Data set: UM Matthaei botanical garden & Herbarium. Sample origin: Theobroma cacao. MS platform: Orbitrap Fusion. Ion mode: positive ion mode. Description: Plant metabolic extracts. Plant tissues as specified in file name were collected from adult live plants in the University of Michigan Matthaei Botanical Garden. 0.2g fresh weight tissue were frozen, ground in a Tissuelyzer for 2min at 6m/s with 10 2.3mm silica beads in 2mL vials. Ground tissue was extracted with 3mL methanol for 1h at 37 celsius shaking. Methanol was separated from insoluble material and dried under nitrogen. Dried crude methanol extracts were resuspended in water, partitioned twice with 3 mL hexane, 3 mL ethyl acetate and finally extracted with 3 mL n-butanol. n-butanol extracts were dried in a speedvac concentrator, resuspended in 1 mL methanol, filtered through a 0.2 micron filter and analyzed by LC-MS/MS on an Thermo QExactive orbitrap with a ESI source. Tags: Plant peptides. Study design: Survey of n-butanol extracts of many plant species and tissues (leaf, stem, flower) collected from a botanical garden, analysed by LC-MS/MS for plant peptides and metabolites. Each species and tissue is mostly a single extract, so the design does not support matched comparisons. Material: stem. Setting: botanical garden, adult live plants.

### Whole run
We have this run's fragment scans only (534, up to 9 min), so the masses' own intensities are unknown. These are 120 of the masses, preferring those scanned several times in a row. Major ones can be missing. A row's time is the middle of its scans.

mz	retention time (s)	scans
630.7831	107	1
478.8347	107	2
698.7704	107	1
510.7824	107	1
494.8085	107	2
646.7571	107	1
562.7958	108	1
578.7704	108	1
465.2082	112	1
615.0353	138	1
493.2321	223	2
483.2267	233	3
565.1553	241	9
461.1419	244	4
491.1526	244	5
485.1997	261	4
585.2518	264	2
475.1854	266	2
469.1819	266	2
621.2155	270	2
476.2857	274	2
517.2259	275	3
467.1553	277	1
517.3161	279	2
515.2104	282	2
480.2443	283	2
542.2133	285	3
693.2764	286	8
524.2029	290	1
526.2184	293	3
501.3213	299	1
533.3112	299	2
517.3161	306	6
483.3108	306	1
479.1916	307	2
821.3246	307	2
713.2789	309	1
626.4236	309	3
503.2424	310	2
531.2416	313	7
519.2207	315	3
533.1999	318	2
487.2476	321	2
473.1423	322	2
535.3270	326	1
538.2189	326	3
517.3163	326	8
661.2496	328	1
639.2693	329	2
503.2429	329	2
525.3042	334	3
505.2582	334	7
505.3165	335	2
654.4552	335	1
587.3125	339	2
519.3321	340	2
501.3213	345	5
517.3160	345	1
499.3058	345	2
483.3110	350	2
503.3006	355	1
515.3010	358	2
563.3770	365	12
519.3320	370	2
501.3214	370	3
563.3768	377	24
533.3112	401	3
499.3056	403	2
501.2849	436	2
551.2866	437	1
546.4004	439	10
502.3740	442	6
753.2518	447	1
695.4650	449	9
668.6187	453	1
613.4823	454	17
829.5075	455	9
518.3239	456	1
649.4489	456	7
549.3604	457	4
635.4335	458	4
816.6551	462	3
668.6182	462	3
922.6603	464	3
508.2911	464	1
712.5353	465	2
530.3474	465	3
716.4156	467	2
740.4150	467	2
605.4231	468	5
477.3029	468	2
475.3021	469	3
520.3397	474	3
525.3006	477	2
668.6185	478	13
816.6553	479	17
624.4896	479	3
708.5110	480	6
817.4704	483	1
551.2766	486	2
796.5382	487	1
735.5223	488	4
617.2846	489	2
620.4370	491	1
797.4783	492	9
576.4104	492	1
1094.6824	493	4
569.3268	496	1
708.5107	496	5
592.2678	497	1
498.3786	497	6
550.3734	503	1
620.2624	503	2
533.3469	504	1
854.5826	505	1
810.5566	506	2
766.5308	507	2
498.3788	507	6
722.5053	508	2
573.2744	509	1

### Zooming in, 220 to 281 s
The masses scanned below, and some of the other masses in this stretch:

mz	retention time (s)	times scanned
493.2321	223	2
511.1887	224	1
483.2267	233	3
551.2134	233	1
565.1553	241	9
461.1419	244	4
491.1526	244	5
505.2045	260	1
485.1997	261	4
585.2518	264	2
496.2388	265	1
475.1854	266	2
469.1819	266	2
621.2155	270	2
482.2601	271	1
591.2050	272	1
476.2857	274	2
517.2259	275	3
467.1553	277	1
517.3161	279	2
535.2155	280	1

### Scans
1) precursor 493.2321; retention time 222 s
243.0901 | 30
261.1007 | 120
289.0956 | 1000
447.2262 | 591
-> Tentative composition C26H34N2NaO6+. This ion alone may not settle the call.
Peak assignments: 447.2262 C25H32N2NaO4+ (loss of CH2O2) | 289.0956 C16H14N2NaO2+ | 261.1007 C15H14N2NaO+

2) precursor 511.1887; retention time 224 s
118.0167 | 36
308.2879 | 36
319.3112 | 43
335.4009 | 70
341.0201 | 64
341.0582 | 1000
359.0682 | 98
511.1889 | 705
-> Ranked ion formulas (unconfirmed): C28H32O7P+, score 0.44.

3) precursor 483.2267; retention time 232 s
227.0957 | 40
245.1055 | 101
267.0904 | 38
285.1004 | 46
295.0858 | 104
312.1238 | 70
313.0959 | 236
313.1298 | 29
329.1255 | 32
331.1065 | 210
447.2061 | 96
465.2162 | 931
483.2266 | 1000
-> Neutral losses: H2O to 465.2162, 2 H2O to 447.2061. Ranked ion formulas (unconfirmed): C30H31N2O4+, score 0.78. The first would be C30H30N2O4 as [M+H]+. If C30H31N2O4+: fragment formulas: 465.2162 C30H29N2O3+, 447.2061 C30H27N2O2+, 331.1065 C20H15N2O3+, 313.0959 C20H13N2O2+, 312.1238 C18H18NO4+, 295.0858 C20H11N2O+.

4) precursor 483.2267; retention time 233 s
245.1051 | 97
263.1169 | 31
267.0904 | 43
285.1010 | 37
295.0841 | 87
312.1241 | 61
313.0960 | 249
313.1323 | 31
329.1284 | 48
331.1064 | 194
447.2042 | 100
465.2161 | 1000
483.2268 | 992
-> Neutral losses: H2O to 465.2161, 2 H2O to 447.2042. Ranked ion formulas (unconfirmed): C30H31N2O4+, score 0.75; C22H35N4O6S+, score 0.13. The first would be C30H30N2O4 as [M+H]+. If C30H31N2O4+: fragments: 465.2161 C30H29N2O3+, 331.1064 C20H15N2O3+, 329.1284 C21H17N2O2+, 313.0960 C20H13N2O2+, 312.1241 C18H18NO4+.

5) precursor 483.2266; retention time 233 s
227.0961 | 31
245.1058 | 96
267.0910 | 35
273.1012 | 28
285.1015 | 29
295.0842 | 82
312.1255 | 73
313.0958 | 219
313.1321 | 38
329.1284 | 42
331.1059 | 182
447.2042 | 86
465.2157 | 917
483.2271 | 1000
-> Neutral losses: H2O to 465.2157. Ranked ion formulas (unconfirmed): C22H35N4O6S+, score 0.18.

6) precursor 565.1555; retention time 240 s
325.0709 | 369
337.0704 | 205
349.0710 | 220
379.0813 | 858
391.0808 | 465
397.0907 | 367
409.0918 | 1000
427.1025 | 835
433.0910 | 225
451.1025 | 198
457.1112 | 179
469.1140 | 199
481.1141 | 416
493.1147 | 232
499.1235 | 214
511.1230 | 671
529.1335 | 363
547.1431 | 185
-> Ion formula C26H29O14+; adduct and structure open. Class: Flavonoids.
Peak assignments: 547.1431 C26H27O13+ (loss of H2O) | 529.1335 C26H25O12+ (loss of 2 H2O) | 511.1230 C26H23O11+ (loss of 3 H2O) | 499.1235 C25H23O11+ | 493.1147 C26H21O10+ | 481.1141 C25H21O10+ | 469.1140 C24H21O10+ | 457.1112 C23H21O10+ | 451.1025 C24H19O9+ | 433.0910 C24H17O8+ | 427.1025 C22H19O9+ | 397.0907 C21H17O8+ | 337.0704 C19H13O6+ | 325.0709 C18H13O6+

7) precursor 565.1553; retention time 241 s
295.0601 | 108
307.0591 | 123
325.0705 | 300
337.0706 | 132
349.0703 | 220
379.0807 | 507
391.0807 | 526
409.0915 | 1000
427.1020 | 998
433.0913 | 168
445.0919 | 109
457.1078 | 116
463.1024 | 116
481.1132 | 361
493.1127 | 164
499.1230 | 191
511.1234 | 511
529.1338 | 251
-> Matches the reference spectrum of Isoschaftoside. Formula C26H28O14, ion [M+H]+, structure O=c1cc(-c2ccc(O)cc2)oc2c(C3OC(CO)C(O)C(O)C3O)c(O)c(C3OCC(O)C(O)C3O)c(O)c12. Alternative with the same formula: Schaftoside (O=c1cc(-c2ccc(O)cc2)oc2c(C3OCC(O)C(O)C3O)c(O)c(C3OC(CO)C(O)C(O)C3O)c(O)c12).
Peak assignments: 529.1338 C26H25O12+ (loss of 2 H2O) | 511.1234 C26H23O11+ (loss of 3 H2O) | 499.1230 C25H23O11+ | 493.1127 C26H21O10+ | 481.1132 C25H21O10+ | 463.1024 C25H19O9+ | 445.0919 C25H17O8+ | 433.0913 C24H17O8+ | 427.1020 C22H19O9+ | 337.0706 C19H13O6+ | 325.0705 C18H13O6+ | 307.0591 C18H11O5+ | 295.0601 C17H11O5+

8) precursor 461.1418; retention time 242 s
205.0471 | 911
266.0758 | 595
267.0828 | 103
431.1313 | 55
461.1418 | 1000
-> Ion C21H26NaO10+, likely [M+Na]+ of C21H26O10; structure open.
Possible structures for C21H26O10 [M+Na]+ (probability): 23% COc1cc(C(=O)C(CO)Oc2c(OC)cc(C(O)C(O)CO)cc2OC)ccc1O (in silico) | 77% something else
Peak assignments: 461.1418 precursor | 431.1313 C20H24NaO9+ (loss of CH2O) | 267.0828 C11H16NaO6+ | 266.0758 C11H15NaO6+• | 205.0471 C9H10NaO4+

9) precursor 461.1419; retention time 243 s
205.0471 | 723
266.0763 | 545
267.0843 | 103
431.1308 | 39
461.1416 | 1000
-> Ion C21H26NaO10+, likely [M+Na]+ of C21H26O10; structure open.
Possible structures for C21H26O10 [M+Na]+ (probability): 23% COc1cc(C(=O)C(CO)Oc2c(OC)cc(C(O)C(O)CO)cc2OC)ccc1O (in silico) | 77% something else
Peak assignments: 461.1416 precursor | 431.1308 C20H24NaO9+ (loss of CH2O) | 267.0843 C11H16NaO6+ | 266.0763 C11H15NaO6+• | 205.0471 C9H10NaO4+

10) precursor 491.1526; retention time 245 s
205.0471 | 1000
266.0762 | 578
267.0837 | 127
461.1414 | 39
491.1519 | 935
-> Ion C22H28NaO11+, likely [M+Na]+ of C22H28O11; structure open.
Possible structures for C22H28O11 [M+Na]+ (probability): 19% COc1cc(C(=O)C(CO)Oc2c(OC)cc(C(O)C(O)CO)cc2OC)cc(OC)c1O (in silico) | 81% something else
Peak assignments: 491.1519 precursor | 267.0837 C11H16NaO6+ | 266.0762 C11H15NaO6+• | 205.0471 C9H10NaO4+

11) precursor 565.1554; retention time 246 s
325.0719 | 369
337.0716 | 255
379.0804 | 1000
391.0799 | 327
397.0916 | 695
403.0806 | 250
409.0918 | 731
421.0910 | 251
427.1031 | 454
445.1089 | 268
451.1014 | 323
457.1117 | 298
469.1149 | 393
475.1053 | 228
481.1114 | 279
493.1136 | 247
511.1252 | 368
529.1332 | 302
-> Ion formula C26H29O14+; adduct and structure open.
Peak assignments: 529.1332 C26H25O12+ (loss of 2 H2O) | 511.1252 C26H23O11+ (loss of 3 H2O) | 493.1136 C26H21O10+ | 481.1114 C25H21O10+ | 475.1053 C26H19O9+ | 469.1149 C24H21O10+ | 457.1117 C23H21O10+ | 451.1014 C24H19O9+ | 427.1031 C22H19O9+ | 421.0910 C23H17O8+ | 403.0806 C23H15O7+ | 397.0916 C21H17O8+ | 337.0716 C19H13O6+ | 325.0719 C18H13O6+

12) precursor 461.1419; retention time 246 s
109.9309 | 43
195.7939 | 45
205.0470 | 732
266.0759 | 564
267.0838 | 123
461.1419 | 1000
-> Ion C21H26NaO10+, likely [M+Na]+ of C21H26O10; structure open.
Possible structures for C21H26O10 [M+Na]+ (probability): 23% COc1cc(C(=O)C(CO)Oc2c(OC)cc(C(O)C(O)CO)cc2OC)ccc1O (in silico) | 77% something else
Peak assignments: 461.1419 precursor | 267.0838 C11H16NaO6+ | 266.0759 C11H15NaO6+• | 205.0470 C9H10NaO4+

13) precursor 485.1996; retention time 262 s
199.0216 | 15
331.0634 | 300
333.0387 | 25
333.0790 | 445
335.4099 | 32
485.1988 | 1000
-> Ion C21H34NaO11+, likely [M+Na]+ of C21H34O11; structure open.
Peak assignments: 485.1988 precursor | 333.0790 C11H18NaO10+ | 331.0634 C11H16NaO10+

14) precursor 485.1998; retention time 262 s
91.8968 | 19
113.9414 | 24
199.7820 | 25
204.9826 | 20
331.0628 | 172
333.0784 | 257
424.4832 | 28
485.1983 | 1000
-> Ion C21H34NaO11+, likely [M+Na]+ of C21H34O11; structure open.
Peak assignments: 485.1983 precursor | 333.0784 C11H18NaO10+ | 331.0628 C11H16NaO10+

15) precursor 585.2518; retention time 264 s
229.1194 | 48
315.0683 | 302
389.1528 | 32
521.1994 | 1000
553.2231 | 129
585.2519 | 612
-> Tentative composition C28H41O13+. This scan alone may not settle the call.

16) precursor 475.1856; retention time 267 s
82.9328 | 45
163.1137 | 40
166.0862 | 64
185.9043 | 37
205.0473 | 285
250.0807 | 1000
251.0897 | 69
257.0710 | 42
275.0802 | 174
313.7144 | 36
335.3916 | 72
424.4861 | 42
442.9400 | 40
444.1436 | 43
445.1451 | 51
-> Tentative composition C27H27N2O6+. This scan alone may not settle the call.

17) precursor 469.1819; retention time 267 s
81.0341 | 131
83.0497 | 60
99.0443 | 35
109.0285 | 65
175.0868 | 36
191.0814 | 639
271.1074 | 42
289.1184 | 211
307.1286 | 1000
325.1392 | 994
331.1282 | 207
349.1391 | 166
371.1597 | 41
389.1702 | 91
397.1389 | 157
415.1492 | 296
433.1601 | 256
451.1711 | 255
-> Tentative composition C21H29N2O10+.
Peak assignments: 451.1711 C21H27N2O9+ (loss of H2O) | 433.1601 C21H25N2O8+ (loss of 2 H2O) | 415.1492 C21H23N2O7+ (loss of 3 H2O) | 397.1389 C21H21N2O6+ | 389.1702 C20H25N2O6+ (loss of CH4O4) | 371.1597 C20H23N2O5+ | 349.1391 C17H21N2O6+ | 331.1282 C17H19N2O5+ | 325.1392 C15H21N2O6+ | 307.1286 C15H19N2O5+ | 289.1184 C15H17N2O4+ | 271.1074 C15H15N2O3+ | 191.0814 C10H11N2O2+ | 109.0285 C6H5O2+ | 83.0497 C5H7O+ | 81.0341 C5H5O+

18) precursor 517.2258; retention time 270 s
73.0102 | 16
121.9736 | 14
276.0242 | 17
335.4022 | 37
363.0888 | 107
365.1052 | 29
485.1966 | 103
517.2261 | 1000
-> Tentative composition C22H38NaO12+.

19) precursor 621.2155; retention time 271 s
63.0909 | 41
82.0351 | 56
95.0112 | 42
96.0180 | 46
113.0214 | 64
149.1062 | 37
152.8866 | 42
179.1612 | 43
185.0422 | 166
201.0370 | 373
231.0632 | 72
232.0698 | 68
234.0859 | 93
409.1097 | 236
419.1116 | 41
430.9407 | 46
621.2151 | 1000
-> Tentative composition C28H38NaO14+.
Peak assignments: 621.2151 precursor | 409.1097 C17H22NaO10+ | 234.0859 C11H15NaO4+• | 232.0698 C11H13NaO4+• | 231.0632 C11H12NaO4+ | 201.0370 C6H10NaO6+ | 185.0422 C6H10NaO5+ | 113.0214 C3H6NaO3+ | 95.0112 C3H4NaO2+

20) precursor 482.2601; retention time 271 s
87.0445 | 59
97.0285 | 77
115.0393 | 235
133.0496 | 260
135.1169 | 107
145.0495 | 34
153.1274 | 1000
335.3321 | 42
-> Ion C21H40NO11+, likely [M+NH4]+ of C21H36O11; structure open.
Possible structures for C21H36O11 [M+NH4]+ (probability): 13% C=CC1(C)CCC(C(C)(C)OC2OC(COC3OCC(O)(CO)C3O)C(O)C(O)C2O)O1 | 4% CC1(C)C2CCC(O)(COC3OC(COC4OCC(O)(CO)C4O)C(O)C(O)C3O)C1C2 | 4% CC1(C)OC2(C)CCC1CC2OC1OC(COC2OCC(O)(CO)C2O)C(O)C(O)C1O | 4% Linalool oxide D 3-[apiosyl-(1->6)-glucoside], C=CC1(C)CCC(OC2OC(COC3OCC(O)(CO)C3O)C(O)C(O)C2O)C(C)(C)O1 | 75% something else
Peak assignments: 153.1274 C10H17O+ | 135.1169 C10H15+ | 133.0496 C5H9O4+ | 115.0393 C5H7O3+ | 97.0285 C5H5O2+ | 87.0445 C4H7O2+

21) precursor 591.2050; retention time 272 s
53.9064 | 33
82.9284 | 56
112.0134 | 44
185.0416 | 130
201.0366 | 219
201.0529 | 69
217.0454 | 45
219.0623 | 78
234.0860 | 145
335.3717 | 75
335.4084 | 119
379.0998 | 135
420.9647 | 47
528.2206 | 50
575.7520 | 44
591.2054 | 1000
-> Ion formula C27H36NaO13+; adduct and structure open.
Peak assignments: 591.2054 precursor | 379.0998 C16H20NaO9+ | 234.0860 C11H15NaO4+• | 219.0623 C10H12NaO4+ | 201.0529 C10H10NaO3+ | 201.0366 C6H10NaO6+ | 185.0416 C6H10NaO5+

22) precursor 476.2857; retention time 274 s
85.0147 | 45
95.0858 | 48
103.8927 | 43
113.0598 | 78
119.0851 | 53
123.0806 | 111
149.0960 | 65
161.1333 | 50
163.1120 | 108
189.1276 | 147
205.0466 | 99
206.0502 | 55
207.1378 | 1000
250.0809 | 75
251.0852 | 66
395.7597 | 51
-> Low-mass fragments fit 163.1120 C11H15O+, 161.1333 C12H17+, 123.0806 C8H11O+, 119.0851 C9H11+, 113.0598 C6H9O2+.

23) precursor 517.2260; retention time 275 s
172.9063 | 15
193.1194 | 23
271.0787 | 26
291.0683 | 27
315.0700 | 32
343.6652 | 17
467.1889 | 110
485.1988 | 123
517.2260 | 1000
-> Ion C22H38NaO12+, likely [M+Na]+ of C22H38O12; structure open.
Peak assignments: 517.2260 precursor | 485.1988 C21H34NaO11+ (loss of CH4O) | 315.0700 C11H16NaO9+ | 291.0683 C9H16NaO9+ | 271.0787 C10H16NaO7+ | 193.1194 C10H18NaO2+

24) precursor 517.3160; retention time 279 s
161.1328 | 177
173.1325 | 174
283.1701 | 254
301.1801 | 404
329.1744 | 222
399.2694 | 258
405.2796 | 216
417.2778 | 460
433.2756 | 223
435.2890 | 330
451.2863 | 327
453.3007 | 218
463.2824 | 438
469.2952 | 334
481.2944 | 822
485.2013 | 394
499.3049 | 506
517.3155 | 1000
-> Ion formula C30H45O7+; adduct and structure open.
Peak assignments: 517.3155 precursor | 499.3049 C30H43O6+ (loss of H2O) | 481.2944 C30H41O5+ (loss of 2 H2O) | 469.2952 C29H41O5+ (loss of CH4O2) | 463.2824 C30H39O4+ (loss of 3 H2O) | 453.3007 C29H41O4+ (loss of CH2O2 + H2O) | 451.2863 C29H39O4+ | 435.2890 C29H39O3+ | 433.2756 C29H37O3+ | 417.2778 C29H37O2+ | 405.2796 C28H37O2+ | 399.2694 C29H35O+ | 329.1744 C20H25O4+ | 301.1801 C19H25O3+ | 283.1701 C19H23O2+ | 173.1325 C13H17+ | 161.1328 C12H17+

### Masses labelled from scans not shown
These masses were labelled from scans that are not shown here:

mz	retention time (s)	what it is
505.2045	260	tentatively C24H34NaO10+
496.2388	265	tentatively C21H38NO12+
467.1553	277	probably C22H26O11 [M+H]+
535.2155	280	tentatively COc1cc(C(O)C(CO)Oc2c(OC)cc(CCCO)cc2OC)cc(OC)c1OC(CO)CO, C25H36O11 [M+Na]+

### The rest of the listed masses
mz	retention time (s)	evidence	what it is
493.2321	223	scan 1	tentatively C26H34N2NaO6+
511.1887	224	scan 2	unknown
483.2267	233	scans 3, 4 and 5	unknown
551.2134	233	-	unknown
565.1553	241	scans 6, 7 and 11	putatively Isoschaftoside or an isomer, C26H28O14 [M+H]+
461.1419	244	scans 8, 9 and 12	probably C21H26O10 [M+Na]+
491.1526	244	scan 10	probably C22H28O11 [M+Na]+
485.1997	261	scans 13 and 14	probably C21H34O11 [M+Na]+
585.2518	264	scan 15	tentatively C28H41O13+
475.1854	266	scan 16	tentatively C27H27N2O6+
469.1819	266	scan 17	tentatively C21H29N2O10+
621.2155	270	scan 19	tentatively C28H38NaO14+
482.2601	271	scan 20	probably C21H36O11 [M+NH4]+
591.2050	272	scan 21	C27H36NaO13+
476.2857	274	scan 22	unknown
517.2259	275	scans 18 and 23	probably C22H38O12 [M+Na]+
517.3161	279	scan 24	C30H45O7+